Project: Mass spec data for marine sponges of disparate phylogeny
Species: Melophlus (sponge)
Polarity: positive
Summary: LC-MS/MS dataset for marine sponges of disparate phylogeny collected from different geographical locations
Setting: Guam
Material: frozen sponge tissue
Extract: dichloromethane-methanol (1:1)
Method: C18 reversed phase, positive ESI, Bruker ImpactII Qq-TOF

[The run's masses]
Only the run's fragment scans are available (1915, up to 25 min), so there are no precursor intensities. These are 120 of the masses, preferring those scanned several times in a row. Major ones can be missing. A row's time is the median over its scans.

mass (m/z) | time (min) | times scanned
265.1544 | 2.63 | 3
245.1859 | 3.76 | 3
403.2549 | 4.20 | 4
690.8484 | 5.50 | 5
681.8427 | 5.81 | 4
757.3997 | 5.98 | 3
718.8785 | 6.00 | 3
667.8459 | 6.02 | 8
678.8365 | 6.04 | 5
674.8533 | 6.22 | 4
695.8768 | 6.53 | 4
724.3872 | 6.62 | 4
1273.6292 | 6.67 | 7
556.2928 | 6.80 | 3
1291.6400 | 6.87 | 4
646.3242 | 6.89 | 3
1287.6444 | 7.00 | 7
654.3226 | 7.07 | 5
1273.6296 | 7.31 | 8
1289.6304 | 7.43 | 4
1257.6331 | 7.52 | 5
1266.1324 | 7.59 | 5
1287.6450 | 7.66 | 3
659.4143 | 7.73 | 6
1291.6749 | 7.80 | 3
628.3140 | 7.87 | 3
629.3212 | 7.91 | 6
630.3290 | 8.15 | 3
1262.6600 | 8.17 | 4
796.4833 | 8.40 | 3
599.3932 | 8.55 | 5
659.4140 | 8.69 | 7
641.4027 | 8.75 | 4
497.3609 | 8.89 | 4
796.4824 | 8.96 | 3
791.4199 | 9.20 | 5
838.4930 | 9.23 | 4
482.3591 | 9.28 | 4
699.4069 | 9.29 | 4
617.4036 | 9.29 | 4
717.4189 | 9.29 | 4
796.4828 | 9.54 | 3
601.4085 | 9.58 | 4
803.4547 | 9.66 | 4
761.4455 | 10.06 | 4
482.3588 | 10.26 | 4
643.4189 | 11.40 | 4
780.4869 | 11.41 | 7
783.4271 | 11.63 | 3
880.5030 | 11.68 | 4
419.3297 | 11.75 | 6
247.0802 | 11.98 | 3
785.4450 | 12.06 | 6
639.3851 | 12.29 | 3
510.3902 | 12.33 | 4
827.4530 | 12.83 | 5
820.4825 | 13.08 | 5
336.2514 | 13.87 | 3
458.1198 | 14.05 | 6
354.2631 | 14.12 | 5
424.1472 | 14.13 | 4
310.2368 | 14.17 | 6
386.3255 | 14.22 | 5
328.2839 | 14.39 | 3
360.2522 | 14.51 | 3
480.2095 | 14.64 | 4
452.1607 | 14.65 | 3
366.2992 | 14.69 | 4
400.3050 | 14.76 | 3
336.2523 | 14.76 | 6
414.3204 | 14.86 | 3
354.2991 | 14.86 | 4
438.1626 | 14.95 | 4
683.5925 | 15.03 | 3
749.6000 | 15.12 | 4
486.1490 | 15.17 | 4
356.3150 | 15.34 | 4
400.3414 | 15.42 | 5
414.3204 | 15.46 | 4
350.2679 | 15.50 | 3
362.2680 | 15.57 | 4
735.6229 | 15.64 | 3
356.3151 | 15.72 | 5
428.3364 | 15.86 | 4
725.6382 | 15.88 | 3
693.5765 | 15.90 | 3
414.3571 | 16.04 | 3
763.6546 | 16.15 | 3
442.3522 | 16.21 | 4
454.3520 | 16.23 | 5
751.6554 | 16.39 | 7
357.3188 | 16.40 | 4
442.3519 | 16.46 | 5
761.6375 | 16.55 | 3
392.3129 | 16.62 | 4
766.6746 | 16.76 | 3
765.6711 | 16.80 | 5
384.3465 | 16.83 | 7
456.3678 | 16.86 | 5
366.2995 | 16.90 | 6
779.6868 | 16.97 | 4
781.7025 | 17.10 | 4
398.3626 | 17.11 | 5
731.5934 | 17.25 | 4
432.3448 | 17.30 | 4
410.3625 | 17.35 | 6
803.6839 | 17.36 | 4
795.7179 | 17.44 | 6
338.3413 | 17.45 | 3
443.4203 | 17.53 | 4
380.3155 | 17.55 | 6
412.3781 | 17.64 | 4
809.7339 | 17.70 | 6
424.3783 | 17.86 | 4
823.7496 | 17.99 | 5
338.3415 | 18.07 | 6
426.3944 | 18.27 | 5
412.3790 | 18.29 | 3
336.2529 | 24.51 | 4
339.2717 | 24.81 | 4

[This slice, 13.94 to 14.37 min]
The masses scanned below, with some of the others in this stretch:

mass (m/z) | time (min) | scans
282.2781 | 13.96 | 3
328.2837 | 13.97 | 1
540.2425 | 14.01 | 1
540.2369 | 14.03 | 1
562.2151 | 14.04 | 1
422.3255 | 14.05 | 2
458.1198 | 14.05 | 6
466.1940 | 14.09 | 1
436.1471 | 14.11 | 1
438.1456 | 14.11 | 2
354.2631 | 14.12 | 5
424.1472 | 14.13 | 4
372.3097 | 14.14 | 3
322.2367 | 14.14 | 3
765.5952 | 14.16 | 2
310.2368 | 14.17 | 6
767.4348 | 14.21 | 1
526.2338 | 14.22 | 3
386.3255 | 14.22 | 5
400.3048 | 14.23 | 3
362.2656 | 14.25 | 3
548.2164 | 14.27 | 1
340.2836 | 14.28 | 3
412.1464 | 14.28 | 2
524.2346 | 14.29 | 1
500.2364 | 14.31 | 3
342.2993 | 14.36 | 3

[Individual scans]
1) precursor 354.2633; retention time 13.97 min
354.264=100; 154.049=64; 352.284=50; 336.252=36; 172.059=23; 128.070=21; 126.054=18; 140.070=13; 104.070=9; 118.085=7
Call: Likely formula C20H35NO4 ([M+H]+, ion C20H36NO4+).
Peak assignments: m/z 354.264 C20H36NO4+ (precursor); m/z 336.252 C20H34NO3+ (loss of H2O); m/z 172.059 C7H10NO4+; m/z 154.049 C7H8NO3+; m/z 140.070 C7H10NO2+; m/z 128.070 C6H10NO2+; m/z 126.054 C6H8NO2+; m/z 118.085 C5H12NO2+; m/z 104.070 C4H10NO2+

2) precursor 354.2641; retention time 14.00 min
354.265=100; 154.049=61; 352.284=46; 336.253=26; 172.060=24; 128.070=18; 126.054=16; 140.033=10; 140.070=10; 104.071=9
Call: Likely formula C20H35NO4 ([M+H]+, ion C20H36NO4+).
Peak assignments: m/z 354.265 C20H36NO4+ (precursor); m/z 336.253 C20H34NO3+ (loss of H2O); m/z 172.060 C7H10NO4+; m/z 154.049 C7H8NO3+; m/z 140.070 C7H10NO2+; m/z 140.033 C6H6NO3+; m/z 128.070 C6H10NO2+; m/z 126.054 C6H8NO2+; m/z 104.071 C4H10NO2+

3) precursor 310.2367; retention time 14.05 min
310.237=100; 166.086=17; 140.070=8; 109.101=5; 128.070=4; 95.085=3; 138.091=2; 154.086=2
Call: [M+H]+ of C18H31NO3; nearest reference CCCCCCCCCCCC(=O)c1c(O)c(C)n(C)c1O, or a close isomer. The spectrum does not place double bonds or branches.
Peak assignments: m/z 310.237 C18H32NO3+ (precursor); m/z 166.086 C9H12NO2+; m/z 154.086 C8H12NO2+; m/z 140.070 C7H10NO2+; m/z 138.091 C8H12NO+; m/z 128.070 C6H10NO2+; m/z 109.101 C8H13+; m/z 95.085 C7H11+

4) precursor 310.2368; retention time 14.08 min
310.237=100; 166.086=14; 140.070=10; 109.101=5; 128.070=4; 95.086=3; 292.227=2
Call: [M+H]+ of C18H31NO3; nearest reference CCCCCCCCCCCC(=O)c1c(O)c(C)n(C)c1O, or a close isomer. Branching and double-bond position are not determined by this spectrum.
Peak assignments: m/z 310.237 C18H32NO3+ (precursor); m/z 292.227 C18H30NO2+ (loss of H2O); m/z 166.086 C9H12NO2+; m/z 140.070 C7H10NO2+; m/z 128.070 C6H10NO2+; m/z 109.101 C8H13+; m/z 95.086 C7H11+

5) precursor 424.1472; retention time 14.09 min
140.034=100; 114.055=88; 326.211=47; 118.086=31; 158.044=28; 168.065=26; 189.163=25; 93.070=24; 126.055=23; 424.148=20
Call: By mass alone: 140.034 C6H6NO3+, 118.086 C5H12NO2+, 114.055 C5H8NO2+, 93.070 C7H9+.

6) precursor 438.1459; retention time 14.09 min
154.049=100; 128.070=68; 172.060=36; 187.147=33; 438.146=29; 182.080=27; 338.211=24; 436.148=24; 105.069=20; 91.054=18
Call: By mass alone: 105.069 C8H9+, 91.054 C7H7+. Possible markers: 91.054 (benzyl or tropylium). Formula candidates: C23H24N3O4S+ 0.15.

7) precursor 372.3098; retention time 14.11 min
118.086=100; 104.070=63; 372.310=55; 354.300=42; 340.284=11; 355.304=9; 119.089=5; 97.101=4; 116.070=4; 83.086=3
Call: Composition C21H42NO4+; not identified further. Likely class: Carboxylic acids and derivatives.
Peak assignments: m/z 372.310 C21H42NO4+ (precursor); m/z 354.300 C21H40NO3+ (loss of H2O); m/z 340.284 C20H38NO3+ (loss of CH4O); m/z 118.086 C5H12NO2+; m/z 104.070 C4H10NO2+; m/z 97.101 C7H13+

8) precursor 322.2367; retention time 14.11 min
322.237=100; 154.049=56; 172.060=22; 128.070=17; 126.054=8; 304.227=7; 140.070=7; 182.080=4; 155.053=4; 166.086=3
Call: Likely formula C19H31NO3 ([M+H]+, ion C19H32NO3+).
Peak assignments: m/z 322.237 C19H32NO3+ (precursor); m/z 304.227 C19H30NO2+ (loss of H2O); m/z 182.080 C9H12NO3+; m/z 166.086 C9H12NO2+; m/z 154.049 C7H8NO3+; m/z 140.070 C7H10NO2+; m/z 128.070 C6H10NO2+; m/z 126.054 C6H8NO2+

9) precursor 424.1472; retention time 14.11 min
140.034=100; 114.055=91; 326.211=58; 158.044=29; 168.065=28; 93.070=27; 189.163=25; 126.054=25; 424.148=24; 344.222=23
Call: By mass alone: 140.034 C6H6NO3+, 114.055 C5H8NO2+, 93.070 C7H9+.

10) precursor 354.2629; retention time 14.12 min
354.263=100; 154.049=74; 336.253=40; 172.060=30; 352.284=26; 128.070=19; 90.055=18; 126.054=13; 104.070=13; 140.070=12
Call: Likely formula C20H35NO4 ([M+H]+, ion C20H36NO4+).
Peak assignments: m/z 354.263 C20H36NO4+ (precursor); m/z 336.253 C20H34NO3+ (loss of H2O); m/z 172.060 C7H10NO4+; m/z 154.049 C7H8NO3+; m/z 140.070 C7H10NO2+; m/z 128.070 C6H10NO2+; m/z 126.054 C6H8NO2+; m/z 104.070 C4H10NO2+; m/z 90.055 C3H8NO2+

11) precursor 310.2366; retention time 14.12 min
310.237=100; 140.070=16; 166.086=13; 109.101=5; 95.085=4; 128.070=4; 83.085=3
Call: C18H31NO3, [M+H]+: CCCCCCCCCCCC(=O)c1c(O)c(C)n(C)c1O or an isomer (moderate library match). Chain isomers are possible.
Peak assignments: m/z 310.237 C18H32NO3+ (precursor); m/z 166.086 C9H12NO2+; m/z 140.070 C7H10NO2+; m/z 128.070 C6H10NO2+; m/z 109.101 C8H13+; m/z 95.085 C7H11+; m/z 83.085 C6H11+

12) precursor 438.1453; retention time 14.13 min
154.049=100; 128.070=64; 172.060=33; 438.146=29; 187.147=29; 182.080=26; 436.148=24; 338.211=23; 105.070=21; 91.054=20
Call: By mass alone: 105.070 C8H9+, 91.054 C7H7+. Possible markers: 91.054 (benzyl or tropylium). Formula candidates: C24H25NO5P+ 0.34.

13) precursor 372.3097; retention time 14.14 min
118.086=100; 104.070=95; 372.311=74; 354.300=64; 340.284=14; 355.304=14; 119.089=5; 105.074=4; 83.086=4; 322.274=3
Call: Composition C21H42NO4+; not identified further.
Peak assignments: m/z 372.311 C21H42NO4+ (precursor); m/z 354.300 C21H40NO3+ (loss of H2O); m/z 340.284 C20H38NO3+ (loss of CH4O); m/z 118.086 C5H12NO2+; m/z 104.070 C4H10NO2+

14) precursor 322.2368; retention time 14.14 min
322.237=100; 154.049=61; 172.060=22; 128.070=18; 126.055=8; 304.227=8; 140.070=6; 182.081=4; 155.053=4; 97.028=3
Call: Likely formula C19H31NO3 ([M+H]+, ion C19H32NO3+).
Peak assignments: m/z 322.237 C19H32NO3+ (precursor); m/z 304.227 C19H30NO2+ (loss of H2O); m/z 182.081 C9H12NO3+; m/z 154.049 C7H8NO3+; m/z 140.070 C7H10NO2+; m/z 128.070 C6H10NO2+; m/z 126.055 C6H8NO2+; m/z 97.028 C5H5O2+

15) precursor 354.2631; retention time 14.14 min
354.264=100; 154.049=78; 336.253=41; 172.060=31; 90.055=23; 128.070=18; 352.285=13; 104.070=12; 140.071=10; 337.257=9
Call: Likely formula C20H35NO4 ([M+H]+, ion C20H36NO4+).
Peak assignments: m/z 354.264 C20H36NO4+ (precursor); m/z 336.253 C20H34NO3+ (loss of H2O); m/z 172.060 C7H10NO4+; m/z 154.049 C7H8NO3+; m/z 140.071 C7H10NO2+; m/z 128.070 C6H10NO2+; m/z 104.070 C4H10NO2+; m/z 90.055 C3H8NO2+

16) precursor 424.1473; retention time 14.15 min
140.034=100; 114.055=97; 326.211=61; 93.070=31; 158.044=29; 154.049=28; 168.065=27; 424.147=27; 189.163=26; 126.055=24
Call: By mass alone: 140.034 C6H6NO3+, 114.055 C5H8NO2+, 93.070 C7H9+.

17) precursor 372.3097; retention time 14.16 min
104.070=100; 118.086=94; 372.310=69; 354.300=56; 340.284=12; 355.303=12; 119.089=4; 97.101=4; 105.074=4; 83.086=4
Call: Composition C21H42NO4+; not identified further.
Peak assignments: m/z 372.310 C21H42NO4+ (precursor); m/z 354.300 C21H40NO3+ (loss of H2O); m/z 340.284 C20H38NO3+ (loss of CH4O); m/z 118.086 C5H12NO2+; m/z 104.070 C4H10NO2+; m/z 97.101 C7H13+

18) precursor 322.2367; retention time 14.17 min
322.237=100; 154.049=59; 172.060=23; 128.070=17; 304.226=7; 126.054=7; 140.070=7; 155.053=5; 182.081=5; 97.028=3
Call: Likely formula C19H31NO3 ([M+H]+, ion C19H32NO3+).
Peak assignments: m/z 322.237 C19H32NO3+ (precursor); m/z 304.226 C19H30NO2+ (loss of H2O); m/z 182.081 C9H12NO3+; m/z 154.049 C7H8NO3+; m/z 140.070 C7H10NO2+; m/z 128.070 C6H10NO2+; m/z 126.054 C6H8NO2+; m/z 97.028 C5H5O2+

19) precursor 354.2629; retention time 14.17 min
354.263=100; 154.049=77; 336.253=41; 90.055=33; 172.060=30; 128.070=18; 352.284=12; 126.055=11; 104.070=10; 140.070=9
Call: Likely formula C20H35NO4 ([M+H]+, ion C20H36NO4+).
Peak assignments: m/z 354.263 C20H36NO4+ (precursor); m/z 336.253 C20H34NO3+ (loss of H2O); m/z 172.060 C7H10NO4+; m/z 154.049 C7H8NO3+; m/z 140.070 C7H10NO2+; m/z 128.070 C6H10NO2+; m/z 126.055 C6H8NO2+; m/z 104.070 C4H10NO2+; m/z 90.055 C3H8NO2+

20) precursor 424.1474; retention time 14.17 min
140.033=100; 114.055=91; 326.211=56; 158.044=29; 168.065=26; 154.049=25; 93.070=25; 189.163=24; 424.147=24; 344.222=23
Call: By mass alone: 140.033 C6H6NO3+, 114.055 C5H8NO2+, 93.070 C7H9+.

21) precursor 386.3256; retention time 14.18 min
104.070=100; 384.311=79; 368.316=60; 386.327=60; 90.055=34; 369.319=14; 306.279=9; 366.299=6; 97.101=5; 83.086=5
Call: Composition C22H44NO4+; not identified further.
Peak assignments: m/z 386.327 C22H44NO4+ (precursor); m/z 368.316 C22H42NO3+ (loss of H2O); m/z 306.279 C20H36NO+; m/z 104.070 C4H10NO2+; m/z 97.101 C7H13+; m/z 90.055 C3H8NO2+; m/z 83.086 C6H11+

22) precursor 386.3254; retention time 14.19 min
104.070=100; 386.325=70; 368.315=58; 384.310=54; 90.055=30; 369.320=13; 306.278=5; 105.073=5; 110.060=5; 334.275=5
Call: Composition C22H44NO4+; not identified further.
Peak assignments: m/z 386.325 C22H44NO4+ (precursor); m/z 368.315 C22H42NO3+ (loss of H2O); m/z 334.275 C21H36NO2+; m/z 306.278 C20H36NO+; m/z 110.060 C6H8NO+; m/z 104.070 C4H10NO2+; m/z 90.055 C3H8NO2+

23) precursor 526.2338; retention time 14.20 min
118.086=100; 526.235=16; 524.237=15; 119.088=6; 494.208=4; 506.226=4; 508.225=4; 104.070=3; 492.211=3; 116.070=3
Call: By mass alone: 118.086 C5H12NO2+. Formula candidates: C28H33FN3O6+ 0.09.

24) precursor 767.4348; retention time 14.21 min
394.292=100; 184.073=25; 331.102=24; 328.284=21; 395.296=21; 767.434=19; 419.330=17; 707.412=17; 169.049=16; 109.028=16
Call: Precursor loses C2H4O2 to 707.412.

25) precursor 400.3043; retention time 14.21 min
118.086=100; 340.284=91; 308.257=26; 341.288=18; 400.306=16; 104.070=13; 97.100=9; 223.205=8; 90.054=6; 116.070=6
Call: Composition C22H42NO5+; not identified further.
Peak assignments: m/z 400.306 C22H42NO5+ (precursor); m/z 340.284 C20H38NO3+ (loss of C2H4O2); m/z 308.257 C19H34NO2+ (loss of C3H8O3); m/z 223.205 C15H27O+; m/z 118.086 C5H12NO2+; m/z 116.070 C5H10NO2+; m/z 104.070 C4H10NO2+; m/z 97.100 C7H13+; m/z 90.054 C3H8NO2+

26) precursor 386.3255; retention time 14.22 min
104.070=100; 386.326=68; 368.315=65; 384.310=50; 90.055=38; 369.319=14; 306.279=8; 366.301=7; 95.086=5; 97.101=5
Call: Composition C22H44NO4+; not identified further.
Peak assignments: m/z 386.326 C22H44NO4+ (precursor); m/z 368.315 C22H42NO3+ (loss of H2O); m/z 306.279 C20H36NO+; m/z 104.070 C4H10NO2+; m/z 97.101 C7H13+; m/z 95.086 C7H11+; m/z 90.055 C3H8NO2+

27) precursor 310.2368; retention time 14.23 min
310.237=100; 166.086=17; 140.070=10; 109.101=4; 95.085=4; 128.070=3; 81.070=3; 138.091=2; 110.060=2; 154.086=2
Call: [M+H]+ of C18H31NO3; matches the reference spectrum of C(CCCC)CCCCCCC(=O)c1c(O)c(C)n(C)c1O. Chain isomers are possible.
Peak assignments: m/z 310.237 C18H32NO3+ (precursor); m/z 166.086 C9H12NO2+; m/z 154.086 C8H12NO2+; m/z 140.070 C7H10NO2+; m/z 138.091 C8H12NO+; m/z 128.070 C6H10NO2+; m/z 110.060 C6H8NO+; m/z 109.101 C8H13+; m/z 95.085 C7H11+; m/z 81.070 C6H9+

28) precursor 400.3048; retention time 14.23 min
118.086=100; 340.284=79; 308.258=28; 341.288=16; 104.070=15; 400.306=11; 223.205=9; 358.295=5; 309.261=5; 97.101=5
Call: Composition C22H42NO5+; not identified further.
Peak assignments: m/z 400.306 C22H42NO5+ (precursor); m/z 358.295 C20H40NO4+ (loss of C2H2O); m/z 340.284 C20H38NO3+ (loss of C2H4O2); m/z 308.258 C19H34NO2+ (loss of C3H8O3); m/z 223.205 C15H27O+; m/z 118.086 C5H12NO2+; m/z 104.070 C4H10NO2+; m/z 97.101 C7H13+

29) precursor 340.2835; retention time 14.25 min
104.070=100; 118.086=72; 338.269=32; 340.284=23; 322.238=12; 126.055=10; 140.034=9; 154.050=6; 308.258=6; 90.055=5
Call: Likely formula C20H37NO3 ([M+H]+, ion C20H38NO3+). Likely class: Carboxylic acids and derivatives.
Peak assignments: m/z 340.284 C20H38NO3+ (precursor); m/z 308.258 C19H34NO2+ (loss of CH4O); m/z 126.055 C6H8NO2+; m/z 118.086 C5H12NO2+; m/z 104.070 C4H10NO2+; m/z 90.055 C3H8NO2+

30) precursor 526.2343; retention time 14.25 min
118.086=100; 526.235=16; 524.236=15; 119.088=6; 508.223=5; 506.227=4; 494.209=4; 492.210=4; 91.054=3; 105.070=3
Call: By mass alone: 118.086 C5H12NO2+. Formula candidates: C28H33FN3O6+ 0.10; C28H36N3O5S+ 0.09.

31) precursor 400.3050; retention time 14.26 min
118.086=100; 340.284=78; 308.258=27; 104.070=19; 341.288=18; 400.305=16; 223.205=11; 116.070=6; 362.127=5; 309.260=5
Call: Composition C22H42NO5+; not identified further.
Peak assignments: m/z 400.305 C22H42NO5+ (precursor); m/z 340.284 C20H38NO3+ (loss of C2H4O2); m/z 308.258 C19H34NO2+ (loss of C3H8O3); m/z 223.205 C15H27O+; m/z 118.086 C5H12NO2+; m/z 116.070 C5H10NO2+; m/z 104.070 C4H10NO2+

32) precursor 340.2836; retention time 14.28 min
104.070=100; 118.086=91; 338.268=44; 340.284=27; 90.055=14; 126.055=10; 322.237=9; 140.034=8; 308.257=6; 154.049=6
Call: Likely formula C20H37NO3 ([M+H]+, ion C20H38NO3+).
Peak assignments: m/z 340.284 C20H38NO3+ (precursor); m/z 308.257 C19H34NO2+ (loss of CH4O); m/z 126.055 C6H8NO2+; m/z 118.086 C5H12NO2+; m/z 104.070 C4H10NO2+; m/z 90.055 C3H8NO2+

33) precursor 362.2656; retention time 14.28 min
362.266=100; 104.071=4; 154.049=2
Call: Comes out with scan 29, and together they fit one molecule, C20H37NO3, as [M+H]+ there and [M+Na]+ here. So this ion is probably C20H37NNaO3+.
Peak assignments: m/z 362.266 C20H37NNaO3+ (precursor); m/z 104.071 C4H10NO2+

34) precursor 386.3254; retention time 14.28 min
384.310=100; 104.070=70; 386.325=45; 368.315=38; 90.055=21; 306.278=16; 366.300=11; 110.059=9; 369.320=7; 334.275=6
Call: Composition C22H44NO4+; not identified further.
Peak assignments: m/z 386.325 C22H44NO4+ (precursor); m/z 368.315 C22H42NO3+ (loss of H2O); m/z 334.275 C21H36NO2+; m/z 306.278 C20H36NO+; m/z 110.059 C6H8NO+; m/z 104.070 C4H10NO2+; m/z 90.055 C3H8NO2+

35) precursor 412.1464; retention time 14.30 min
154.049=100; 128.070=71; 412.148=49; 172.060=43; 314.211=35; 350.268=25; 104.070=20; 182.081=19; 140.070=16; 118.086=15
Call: By mass alone: 118.086 C5H12NO2+, 104.070 C4H10NO2+. Formula candidates: C14H27N3O9P+ 0.15.

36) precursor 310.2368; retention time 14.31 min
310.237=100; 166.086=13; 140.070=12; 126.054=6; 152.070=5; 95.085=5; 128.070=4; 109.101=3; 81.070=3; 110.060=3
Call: C18H31NO3, [M+H]+, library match (level 2). SMILES CCCCCCCCCCCC(=O)c1c(O)c(C)n(C)c1O Branching and double-bond position are not determined by this spectrum.
Peak assignments: m/z 310.237 C18H32NO3+ (precursor); m/z 166.086 C9H12NO2+; m/z 152.070 C8H10NO2+; m/z 140.070 C7H10NO2+; m/z 128.070 C6H10NO2+; m/z 126.054 C6H8NO2+; m/z 110.060 C6H8NO+; m/z 109.101 C8H13+; m/z 95.085 C7H11+; m/z 81.070 C6H9+

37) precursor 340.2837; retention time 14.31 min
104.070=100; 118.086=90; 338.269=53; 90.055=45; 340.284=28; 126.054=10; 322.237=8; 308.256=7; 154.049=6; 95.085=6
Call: Likely formula C20H37NO3 ([M+H]+, ion C20H38NO3+).
Peak assignments: m/z 340.284 C20H38NO3+ (precursor); m/z 308.256 C19H34NO2+ (loss of CH4O); m/z 126.054 C6H8NO2+; m/z 118.086 C5H12NO2+; m/z 104.070 C4H10NO2+; m/z 95.085 C7H11+; m/z 90.055 C3H8NO2+

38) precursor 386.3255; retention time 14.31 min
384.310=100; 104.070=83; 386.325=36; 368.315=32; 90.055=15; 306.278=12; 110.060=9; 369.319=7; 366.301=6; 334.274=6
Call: Composition C22H44NO4+; not identified further.
Peak assignments: m/z 386.325 C22H44NO4+ (precursor); m/z 368.315 C22H42NO3+ (loss of H2O); m/z 334.274 C21H36NO2+; m/z 306.278 C20H36NO+; m/z 110.060 C6H8NO+; m/z 104.070 C4H10NO2+; m/z 90.055 C3H8NO2+

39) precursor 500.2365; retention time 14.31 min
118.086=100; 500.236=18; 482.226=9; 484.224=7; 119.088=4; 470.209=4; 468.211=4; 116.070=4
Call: By mass alone: 118.086 C5H12NO2+. Formula candidates: C30H34N3O2S+ 0.09.

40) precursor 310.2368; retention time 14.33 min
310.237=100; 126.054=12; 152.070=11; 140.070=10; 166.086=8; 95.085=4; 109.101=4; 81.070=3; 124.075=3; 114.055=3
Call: [M+H]+ of C18H31NO3; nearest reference CCCCCCCCCCCC(=O)c1c(O)c(C)n(C)c1O, or a close isomer. The spectrum does not place double bonds or branches.
Peak assignments: m/z 310.237 C18H32NO3+ (precursor); m/z 166.086 C9H12NO2+; m/z 152.070 C8H10NO2+; m/z 140.070 C7H10NO2+; m/z 126.054 C6H8NO2+; m/z 124.075 C7H10NO+; m/z 109.101 C8H13+; m/z 95.085 C7H11+; m/z 81.070 C6H9+

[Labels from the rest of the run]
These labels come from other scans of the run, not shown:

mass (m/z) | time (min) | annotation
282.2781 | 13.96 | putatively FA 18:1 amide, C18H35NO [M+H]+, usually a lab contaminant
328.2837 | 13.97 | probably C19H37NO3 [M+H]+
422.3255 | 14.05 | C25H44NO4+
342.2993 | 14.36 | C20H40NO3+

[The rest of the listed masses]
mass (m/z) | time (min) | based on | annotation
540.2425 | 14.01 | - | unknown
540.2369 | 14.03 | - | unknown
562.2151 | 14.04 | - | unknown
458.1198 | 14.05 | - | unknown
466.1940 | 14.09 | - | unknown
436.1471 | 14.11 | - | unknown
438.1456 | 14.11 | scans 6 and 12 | unknown
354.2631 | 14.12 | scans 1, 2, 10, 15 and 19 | probably C20H35NO4 [M+H]+
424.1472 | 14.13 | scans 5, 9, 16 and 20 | unknown
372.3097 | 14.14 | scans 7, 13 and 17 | C21H42NO4+
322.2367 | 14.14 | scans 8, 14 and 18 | probably C19H31NO3 [M+H]+
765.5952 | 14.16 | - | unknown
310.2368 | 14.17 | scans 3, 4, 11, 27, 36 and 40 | putatively CCCCCCCCCCCC(=O)c1c(O)c(C)n(C)c1O or an isomer, C18H31NO3 [M+H]+
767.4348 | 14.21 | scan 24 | unknown
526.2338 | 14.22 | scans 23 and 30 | unknown
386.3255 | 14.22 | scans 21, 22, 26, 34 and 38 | C22H44NO4+
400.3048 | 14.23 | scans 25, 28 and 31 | C22H42NO5+
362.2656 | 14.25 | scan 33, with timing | probably [M+Na]+ of the molecule that gives 340.2836 (C20H37NO3)
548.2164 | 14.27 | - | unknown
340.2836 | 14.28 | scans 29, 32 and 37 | probably C20H37NO3 [M+H]+
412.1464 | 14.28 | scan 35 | unknown
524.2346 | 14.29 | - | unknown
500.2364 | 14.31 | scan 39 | unknown

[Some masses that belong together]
- At 14.28 min, 2 masses probably come from one molecule, C20H37NO3: 340.2836 [M+H]+ and 362.2656 [M+Na]+.